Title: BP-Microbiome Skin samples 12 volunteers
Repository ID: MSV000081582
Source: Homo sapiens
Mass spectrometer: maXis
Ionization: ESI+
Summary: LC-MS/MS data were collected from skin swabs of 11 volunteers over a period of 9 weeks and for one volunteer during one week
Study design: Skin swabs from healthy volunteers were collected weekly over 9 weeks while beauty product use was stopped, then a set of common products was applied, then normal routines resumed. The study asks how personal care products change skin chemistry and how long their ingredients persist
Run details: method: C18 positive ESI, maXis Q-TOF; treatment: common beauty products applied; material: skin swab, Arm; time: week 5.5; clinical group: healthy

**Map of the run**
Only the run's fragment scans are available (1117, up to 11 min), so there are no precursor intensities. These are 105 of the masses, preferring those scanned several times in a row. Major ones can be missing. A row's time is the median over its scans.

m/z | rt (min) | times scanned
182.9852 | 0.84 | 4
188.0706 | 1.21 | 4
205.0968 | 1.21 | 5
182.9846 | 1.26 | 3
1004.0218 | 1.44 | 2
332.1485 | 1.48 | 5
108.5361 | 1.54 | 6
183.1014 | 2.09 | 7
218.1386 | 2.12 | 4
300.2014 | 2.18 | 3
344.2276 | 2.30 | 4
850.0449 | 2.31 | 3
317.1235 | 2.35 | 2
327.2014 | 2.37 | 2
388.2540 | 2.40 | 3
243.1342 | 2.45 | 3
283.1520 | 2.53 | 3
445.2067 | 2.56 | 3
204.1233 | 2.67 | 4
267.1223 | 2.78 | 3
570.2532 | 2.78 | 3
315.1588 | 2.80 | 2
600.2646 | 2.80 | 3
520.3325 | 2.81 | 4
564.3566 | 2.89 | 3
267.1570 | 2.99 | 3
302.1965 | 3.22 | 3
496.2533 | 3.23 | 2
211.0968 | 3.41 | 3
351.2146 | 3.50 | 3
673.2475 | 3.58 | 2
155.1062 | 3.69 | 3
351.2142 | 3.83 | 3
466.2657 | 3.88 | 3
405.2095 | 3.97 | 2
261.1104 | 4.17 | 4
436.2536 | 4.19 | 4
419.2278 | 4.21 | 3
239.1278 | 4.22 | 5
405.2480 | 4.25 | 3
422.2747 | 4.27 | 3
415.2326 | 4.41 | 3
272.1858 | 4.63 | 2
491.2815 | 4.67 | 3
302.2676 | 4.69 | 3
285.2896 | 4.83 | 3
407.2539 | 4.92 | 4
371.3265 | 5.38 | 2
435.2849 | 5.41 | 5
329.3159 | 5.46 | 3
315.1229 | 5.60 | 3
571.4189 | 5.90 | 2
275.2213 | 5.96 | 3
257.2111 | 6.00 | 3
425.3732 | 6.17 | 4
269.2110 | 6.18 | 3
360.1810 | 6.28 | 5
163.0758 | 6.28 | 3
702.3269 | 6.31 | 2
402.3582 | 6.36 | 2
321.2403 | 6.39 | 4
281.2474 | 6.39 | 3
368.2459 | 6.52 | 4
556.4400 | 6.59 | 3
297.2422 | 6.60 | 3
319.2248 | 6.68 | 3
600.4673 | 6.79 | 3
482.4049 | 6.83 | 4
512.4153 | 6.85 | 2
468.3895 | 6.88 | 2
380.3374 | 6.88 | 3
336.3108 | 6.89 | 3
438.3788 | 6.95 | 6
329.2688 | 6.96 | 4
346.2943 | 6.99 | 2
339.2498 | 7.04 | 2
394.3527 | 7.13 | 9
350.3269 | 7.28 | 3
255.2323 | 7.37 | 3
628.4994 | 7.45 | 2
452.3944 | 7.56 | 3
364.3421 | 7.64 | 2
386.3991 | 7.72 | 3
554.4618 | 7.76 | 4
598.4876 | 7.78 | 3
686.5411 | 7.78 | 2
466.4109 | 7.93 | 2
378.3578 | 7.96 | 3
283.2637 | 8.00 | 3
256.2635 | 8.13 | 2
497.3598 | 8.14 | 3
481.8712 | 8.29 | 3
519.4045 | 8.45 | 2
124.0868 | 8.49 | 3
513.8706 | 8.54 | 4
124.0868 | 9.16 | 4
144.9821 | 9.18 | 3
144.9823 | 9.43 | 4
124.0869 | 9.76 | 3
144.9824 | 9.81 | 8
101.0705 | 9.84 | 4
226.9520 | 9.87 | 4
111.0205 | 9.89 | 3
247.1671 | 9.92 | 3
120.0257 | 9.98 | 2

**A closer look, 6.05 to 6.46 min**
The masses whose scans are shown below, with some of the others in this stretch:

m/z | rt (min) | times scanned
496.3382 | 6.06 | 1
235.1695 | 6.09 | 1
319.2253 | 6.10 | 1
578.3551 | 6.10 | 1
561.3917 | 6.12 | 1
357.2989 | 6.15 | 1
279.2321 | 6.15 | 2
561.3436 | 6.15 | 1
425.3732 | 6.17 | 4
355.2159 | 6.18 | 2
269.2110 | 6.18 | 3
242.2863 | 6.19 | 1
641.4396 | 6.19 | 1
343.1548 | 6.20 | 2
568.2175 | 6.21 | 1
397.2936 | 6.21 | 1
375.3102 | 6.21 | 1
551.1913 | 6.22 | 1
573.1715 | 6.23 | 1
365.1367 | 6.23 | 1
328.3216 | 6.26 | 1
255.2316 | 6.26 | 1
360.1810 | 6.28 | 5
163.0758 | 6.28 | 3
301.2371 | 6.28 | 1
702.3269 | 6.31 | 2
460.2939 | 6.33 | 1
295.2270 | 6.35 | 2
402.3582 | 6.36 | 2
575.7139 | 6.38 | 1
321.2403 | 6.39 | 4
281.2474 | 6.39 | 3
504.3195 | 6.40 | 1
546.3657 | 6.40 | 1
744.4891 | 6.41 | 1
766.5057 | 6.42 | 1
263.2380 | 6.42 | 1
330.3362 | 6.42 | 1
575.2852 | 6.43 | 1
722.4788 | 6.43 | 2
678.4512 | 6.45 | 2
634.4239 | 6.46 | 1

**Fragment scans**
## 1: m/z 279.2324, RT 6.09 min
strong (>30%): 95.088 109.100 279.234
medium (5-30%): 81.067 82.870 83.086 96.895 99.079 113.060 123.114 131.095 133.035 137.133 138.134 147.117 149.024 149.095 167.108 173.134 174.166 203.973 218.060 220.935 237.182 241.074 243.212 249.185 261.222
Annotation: Ion formula C18H31O2+; adduct and structure open.

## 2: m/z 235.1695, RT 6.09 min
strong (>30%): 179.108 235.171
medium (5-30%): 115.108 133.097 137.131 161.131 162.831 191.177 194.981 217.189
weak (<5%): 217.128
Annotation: Ion formula probably C15H23O2+.

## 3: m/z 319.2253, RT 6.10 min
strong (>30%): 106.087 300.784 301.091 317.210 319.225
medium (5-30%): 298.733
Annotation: Ion formula probably C20H31O3+. This scan alone may not settle the call.

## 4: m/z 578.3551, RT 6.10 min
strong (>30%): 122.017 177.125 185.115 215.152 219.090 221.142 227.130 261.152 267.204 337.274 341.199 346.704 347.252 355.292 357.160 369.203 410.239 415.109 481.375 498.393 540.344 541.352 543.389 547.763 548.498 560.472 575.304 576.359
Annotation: Ion formula probably C25H56NO11S+. This scan alone may not settle the call.

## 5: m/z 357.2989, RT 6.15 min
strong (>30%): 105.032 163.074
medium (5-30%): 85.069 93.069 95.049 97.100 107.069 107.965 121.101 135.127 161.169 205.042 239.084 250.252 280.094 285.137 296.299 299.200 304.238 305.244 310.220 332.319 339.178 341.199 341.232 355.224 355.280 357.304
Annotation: Ion formula probably C21H41O4+. This scan alone may not settle the call.

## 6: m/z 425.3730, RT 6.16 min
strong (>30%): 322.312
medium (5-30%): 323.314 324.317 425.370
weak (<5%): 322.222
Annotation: Likely formula C25H48N2O3 ([M+H]+, ion C25H49N2O3+). This scan alone may not settle the call.
Ranked candidates: CCCCCCCCC=CCCCCCCCC(=O)NCCC[N+](C)(C)CC(=O)[O-] as [M+H]+, p=0.14 | CCCCCCCCC=CCCCCCCCC(=O)NCCC[N+](C)(C)CC(=O)O as [M]+, p=0.06 | not listed, p=0.80
Assigned peaks: 322.312 = C21H40NO+ | 425.370 = C25H49N2O3+ (precursor)

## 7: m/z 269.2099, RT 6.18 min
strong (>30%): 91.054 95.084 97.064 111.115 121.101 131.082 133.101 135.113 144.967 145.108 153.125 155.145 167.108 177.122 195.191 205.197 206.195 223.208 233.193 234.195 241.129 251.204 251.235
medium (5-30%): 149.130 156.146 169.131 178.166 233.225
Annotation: Ion formula probably C16H29O3+. Some main peaks are unassigned, so the spectrum may be mixed.

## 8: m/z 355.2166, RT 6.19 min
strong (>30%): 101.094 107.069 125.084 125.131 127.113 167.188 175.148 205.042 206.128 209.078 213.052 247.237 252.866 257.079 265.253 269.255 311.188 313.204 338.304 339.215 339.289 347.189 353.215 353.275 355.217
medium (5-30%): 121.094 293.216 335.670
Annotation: Ion formula probably C16H35O6S+. This scan alone may not settle the call. Some main peaks are unassigned, so the spectrum may be mixed.

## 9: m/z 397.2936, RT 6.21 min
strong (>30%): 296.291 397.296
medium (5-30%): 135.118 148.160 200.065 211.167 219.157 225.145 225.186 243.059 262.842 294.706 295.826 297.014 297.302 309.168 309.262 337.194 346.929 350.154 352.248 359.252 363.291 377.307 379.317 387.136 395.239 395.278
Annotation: Ion formula probably C21H42NaO5+. Another ion of the same compound would help confirm this.

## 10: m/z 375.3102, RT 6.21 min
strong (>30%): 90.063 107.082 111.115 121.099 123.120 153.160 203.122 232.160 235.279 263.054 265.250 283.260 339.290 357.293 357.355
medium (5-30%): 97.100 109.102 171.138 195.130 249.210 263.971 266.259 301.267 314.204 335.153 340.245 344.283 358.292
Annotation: Ion formula probably C21H43O5+. Some main peaks are unassigned, so the spectrum may be mixed.

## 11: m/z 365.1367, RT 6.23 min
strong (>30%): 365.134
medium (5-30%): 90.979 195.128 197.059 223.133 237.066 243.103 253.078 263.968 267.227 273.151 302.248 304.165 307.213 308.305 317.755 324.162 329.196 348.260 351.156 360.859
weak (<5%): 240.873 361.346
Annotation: Ion formula C20H22NaO5+; adduct and structure open. Another ion of the same compound would help confirm this.

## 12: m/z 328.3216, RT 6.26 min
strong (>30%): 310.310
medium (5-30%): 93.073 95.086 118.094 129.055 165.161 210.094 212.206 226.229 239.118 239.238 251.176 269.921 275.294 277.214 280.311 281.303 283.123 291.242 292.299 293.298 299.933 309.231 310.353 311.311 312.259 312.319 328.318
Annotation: Ion formula C20H42NO2+; adduct and structure open.
Assigned peaks: 95.086 = C7H11+ | 239.238 = C16H31O+ (loss of C4H11NO) | 292.299 = C20H38N+ (loss of 2 H2O) | 310.310 = C20H40NO+ (loss of H2O) | 328.318 = C20H42NO2+ (precursor)

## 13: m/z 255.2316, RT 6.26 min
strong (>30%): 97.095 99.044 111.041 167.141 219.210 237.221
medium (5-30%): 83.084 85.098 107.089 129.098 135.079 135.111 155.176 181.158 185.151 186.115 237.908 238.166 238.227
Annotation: Likely formula C16H30O2 ([M+H]+, ion C16H31O2+). Some main peaks are unassigned, so the spectrum may be mixed.

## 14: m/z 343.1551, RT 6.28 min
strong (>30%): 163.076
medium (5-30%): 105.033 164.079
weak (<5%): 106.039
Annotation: [M+H]+ of C20H22O5; best candidate, uncertain: Di(propylene glycol) dibenzoate, CC(COCC(C)OC(=O)c1ccccc1)OC(=O)c1ccccc1. This scan alone may not settle the call.
Ranked candidates for C20H22O5 [M+H]+: Di(propylene glycol) dibenzoate, CC(COCC(C)OC(=O)c1ccccc1)OC(=O)c1ccccc1, p=0.55 | 2-(2-benzoyloxypropoxy)propyl benzoate, CC(COC(=O)c1ccccc1)OCC(C)OC(=O)c1ccccc1, p=0.07 | 3-(3-benzoyloxypropoxy)propyl benzoate, O=C(OCCCOCCCOC(=O)c1ccccc1)c1ccccc1, p=0.05 | not listed, p=0.33
Assigned peaks: 105.033 = C7H5O+ | 163.076 = C10H11O2+

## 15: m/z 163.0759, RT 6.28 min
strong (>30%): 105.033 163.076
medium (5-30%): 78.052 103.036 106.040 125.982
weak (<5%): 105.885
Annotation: Ion formula C10H11O2+; adduct and structure open.
Ranked candidates: Allyl benzoate, C=CCOC(=O)c1ccccc1 as [M+H]+, p=0.38 | Benzoylacetone, CC(=O)CC(=O)c1ccccc1 as [M+H]+, p=0.11 | 3-hydroxypropyl benzoate, O=C(OCCCO)c1ccccc1 as [M+H-H2O]+, p=0.06 | not listed, p=0.45
Assigned peaks: 105.033 = C7H5O+ (loss of C3H6O) | 163.076 = C10H11O2+ (precursor)

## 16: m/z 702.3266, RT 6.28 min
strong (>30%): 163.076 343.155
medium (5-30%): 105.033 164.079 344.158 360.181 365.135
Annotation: Likely formula C20H22O5 ([2M+NH4]+, ion C40H48NO10+). Another ion of the same compound would help confirm this.
Assigned peaks: 105.033 = C7H5O+ | 163.076 = C10H11O2+ | 343.155 = C20H23O5+ | 360.181 = C20H26NO5+

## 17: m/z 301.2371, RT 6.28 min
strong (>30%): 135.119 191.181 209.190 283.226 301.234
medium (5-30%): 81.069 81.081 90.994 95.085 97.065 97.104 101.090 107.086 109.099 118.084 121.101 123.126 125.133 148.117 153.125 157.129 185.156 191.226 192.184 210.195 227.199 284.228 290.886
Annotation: Ion formula probably C17H33O4+. This scan alone may not settle the call.

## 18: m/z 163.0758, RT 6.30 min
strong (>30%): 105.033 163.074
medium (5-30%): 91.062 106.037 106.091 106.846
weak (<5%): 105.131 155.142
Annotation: Ion formula C10H11O2+; adduct and structure open. This scan alone may not settle the call.
Ranked candidates for C10H10O2 [M+H]+: Benzoylacetone, CC(=O)CC(=O)c1ccccc1, p=0.37 | Allyl benzoate, C=CCOC(=O)c1ccccc1, p=0.16 | not listed, p=0.47
Assigned peaks: 105.033 = C7H5O+ (loss of C3H6O) | 163.074 = C10H11O2+ (precursor)

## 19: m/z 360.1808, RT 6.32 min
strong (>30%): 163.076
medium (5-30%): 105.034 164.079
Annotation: Elutes with scan 16, and the two masses fit one molecule, C20H22O5, as [2M+NH4]+ there and [M+NH4]+ here. [M+NH4]+ of C20H22O5; best candidate, uncertain: Di(propylene glycol) dibenzoate, CC(COCC(C)OC(=O)c1ccccc1)OC(=O)c1ccccc1. Likely class: Benzene and substituted derivatives.
Ranked candidates for C20H22O5 [M+NH4]+: Di(propylene glycol) dibenzoate, CC(COCC(C)OC(=O)c1ccccc1)OC(=O)c1ccccc1, p=0.63 | 2-(2-benzoyloxypropoxy)propyl benzoate, CC(COC(=O)c1ccccc1)OCC(C)OC(=O)c1ccccc1, p=0.14 | 2-(1-benzoyloxypropan-2-yloxy)propyl benzoate, CC(COC(=O)c1ccccc1)OC(C)COC(=O)c1ccccc1, p=0.06 | 3-(3-benzoyloxypropoxy)propyl benzoate, O=C(OCCCOCCCOC(=O)c1ccccc1)c1ccccc1, p=0.04 | not listed, p=0.13
Assigned peaks: 105.034 = C7H5O+ | 163.076 = C10H11O2+

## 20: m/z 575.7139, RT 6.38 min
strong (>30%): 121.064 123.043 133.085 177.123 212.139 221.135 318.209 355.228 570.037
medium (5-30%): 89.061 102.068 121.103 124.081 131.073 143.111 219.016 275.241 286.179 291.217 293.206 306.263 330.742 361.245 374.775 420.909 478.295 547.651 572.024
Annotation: By mass alone: 89.061 C4H9O2+. Possible markers: 89.061 (polyethylene glycol unit). No confident formula. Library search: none.

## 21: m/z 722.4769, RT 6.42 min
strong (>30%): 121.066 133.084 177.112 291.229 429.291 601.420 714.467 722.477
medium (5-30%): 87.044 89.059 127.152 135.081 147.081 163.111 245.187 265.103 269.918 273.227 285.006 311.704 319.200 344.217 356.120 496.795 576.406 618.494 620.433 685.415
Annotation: By mass alone: 135.081 C9H11O+, 89.059 C4H9O2+, 87.044 C4H7O2+. Possible markers: 89.059 (polyethylene glycol unit). No confident formula. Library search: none.

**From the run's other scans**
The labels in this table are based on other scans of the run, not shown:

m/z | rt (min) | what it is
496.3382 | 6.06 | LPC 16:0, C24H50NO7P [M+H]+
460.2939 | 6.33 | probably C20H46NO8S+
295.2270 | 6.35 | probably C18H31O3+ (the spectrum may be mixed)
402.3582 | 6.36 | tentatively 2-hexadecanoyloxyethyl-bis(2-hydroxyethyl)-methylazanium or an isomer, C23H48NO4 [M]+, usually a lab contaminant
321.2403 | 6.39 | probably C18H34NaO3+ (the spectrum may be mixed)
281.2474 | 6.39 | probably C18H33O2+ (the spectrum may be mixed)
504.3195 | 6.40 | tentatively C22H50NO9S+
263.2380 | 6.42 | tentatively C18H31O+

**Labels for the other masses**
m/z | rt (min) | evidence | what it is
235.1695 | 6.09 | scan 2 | tentatively C15H23O2+
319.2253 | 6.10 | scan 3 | tentatively C20H31O3+
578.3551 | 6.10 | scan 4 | tentatively C25H56NO11S+
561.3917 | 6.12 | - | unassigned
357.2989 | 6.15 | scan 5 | tentatively C21H41O4+
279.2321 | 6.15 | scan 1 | probably C18H31O2+
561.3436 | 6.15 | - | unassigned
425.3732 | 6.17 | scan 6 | probably C25H48N2O3 [M+H]+
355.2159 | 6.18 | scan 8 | tentatively C16H35O6S+ (the spectrum may be mixed)
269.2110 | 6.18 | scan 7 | tentatively C16H29O3+ (the spectrum may be mixed)
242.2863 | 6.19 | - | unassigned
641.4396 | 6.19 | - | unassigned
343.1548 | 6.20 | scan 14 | tentatively Di(propylene glycol) dibenzoate, C20H22O5 [M+H]+, usually a lab contaminant
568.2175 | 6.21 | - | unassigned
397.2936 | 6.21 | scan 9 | tentatively C21H42NaO5+
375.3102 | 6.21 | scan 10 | tentatively C21H43O5+ (the spectrum may be mixed)
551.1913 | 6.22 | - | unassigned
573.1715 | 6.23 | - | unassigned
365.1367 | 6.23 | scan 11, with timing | probably [M+Na]+ of the molecule that gives 343.1548 (tentatively Di(propylene glycol) dibenzoate), usually a lab contaminant
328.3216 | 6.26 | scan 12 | C20H42NO2+
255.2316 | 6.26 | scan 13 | probably C16H30O2 [M+H]+ (the spectrum may be mixed)
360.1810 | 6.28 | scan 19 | tentatively Di(propylene glycol) dibenzoate, C20H22O5 [M+NH4]+, usually a lab contaminant
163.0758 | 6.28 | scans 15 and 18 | C10H11O2+
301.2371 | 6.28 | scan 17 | tentatively C17H33O4+
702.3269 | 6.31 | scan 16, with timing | probably [2M+NH4]+ of the molecule that gives 360.1810 (tentatively Di(propylene glycol) dibenzoate), usually a lab contaminant
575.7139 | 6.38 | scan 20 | unassigned
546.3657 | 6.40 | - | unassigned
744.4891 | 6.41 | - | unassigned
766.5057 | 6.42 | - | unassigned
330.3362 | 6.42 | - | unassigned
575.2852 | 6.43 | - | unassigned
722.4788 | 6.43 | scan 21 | unassigned
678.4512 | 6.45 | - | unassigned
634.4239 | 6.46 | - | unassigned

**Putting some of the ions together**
- At 6.20 min, 2 masses probably come from one molecule, tentatively Di(propylene glycol) dibenzoate (C20H22O5), usually a lab contaminant: 343.1548 [M+H]+ and 365.1367 [M+Na]+.
- At 6.28 min, 2 masses probably come from one molecule, tentatively Di(propylene glycol) dibenzoate (C20H22O5), usually a lab contaminant: 360.1810 [M+NH4]+ and 702.3269 [2M+NH4]+.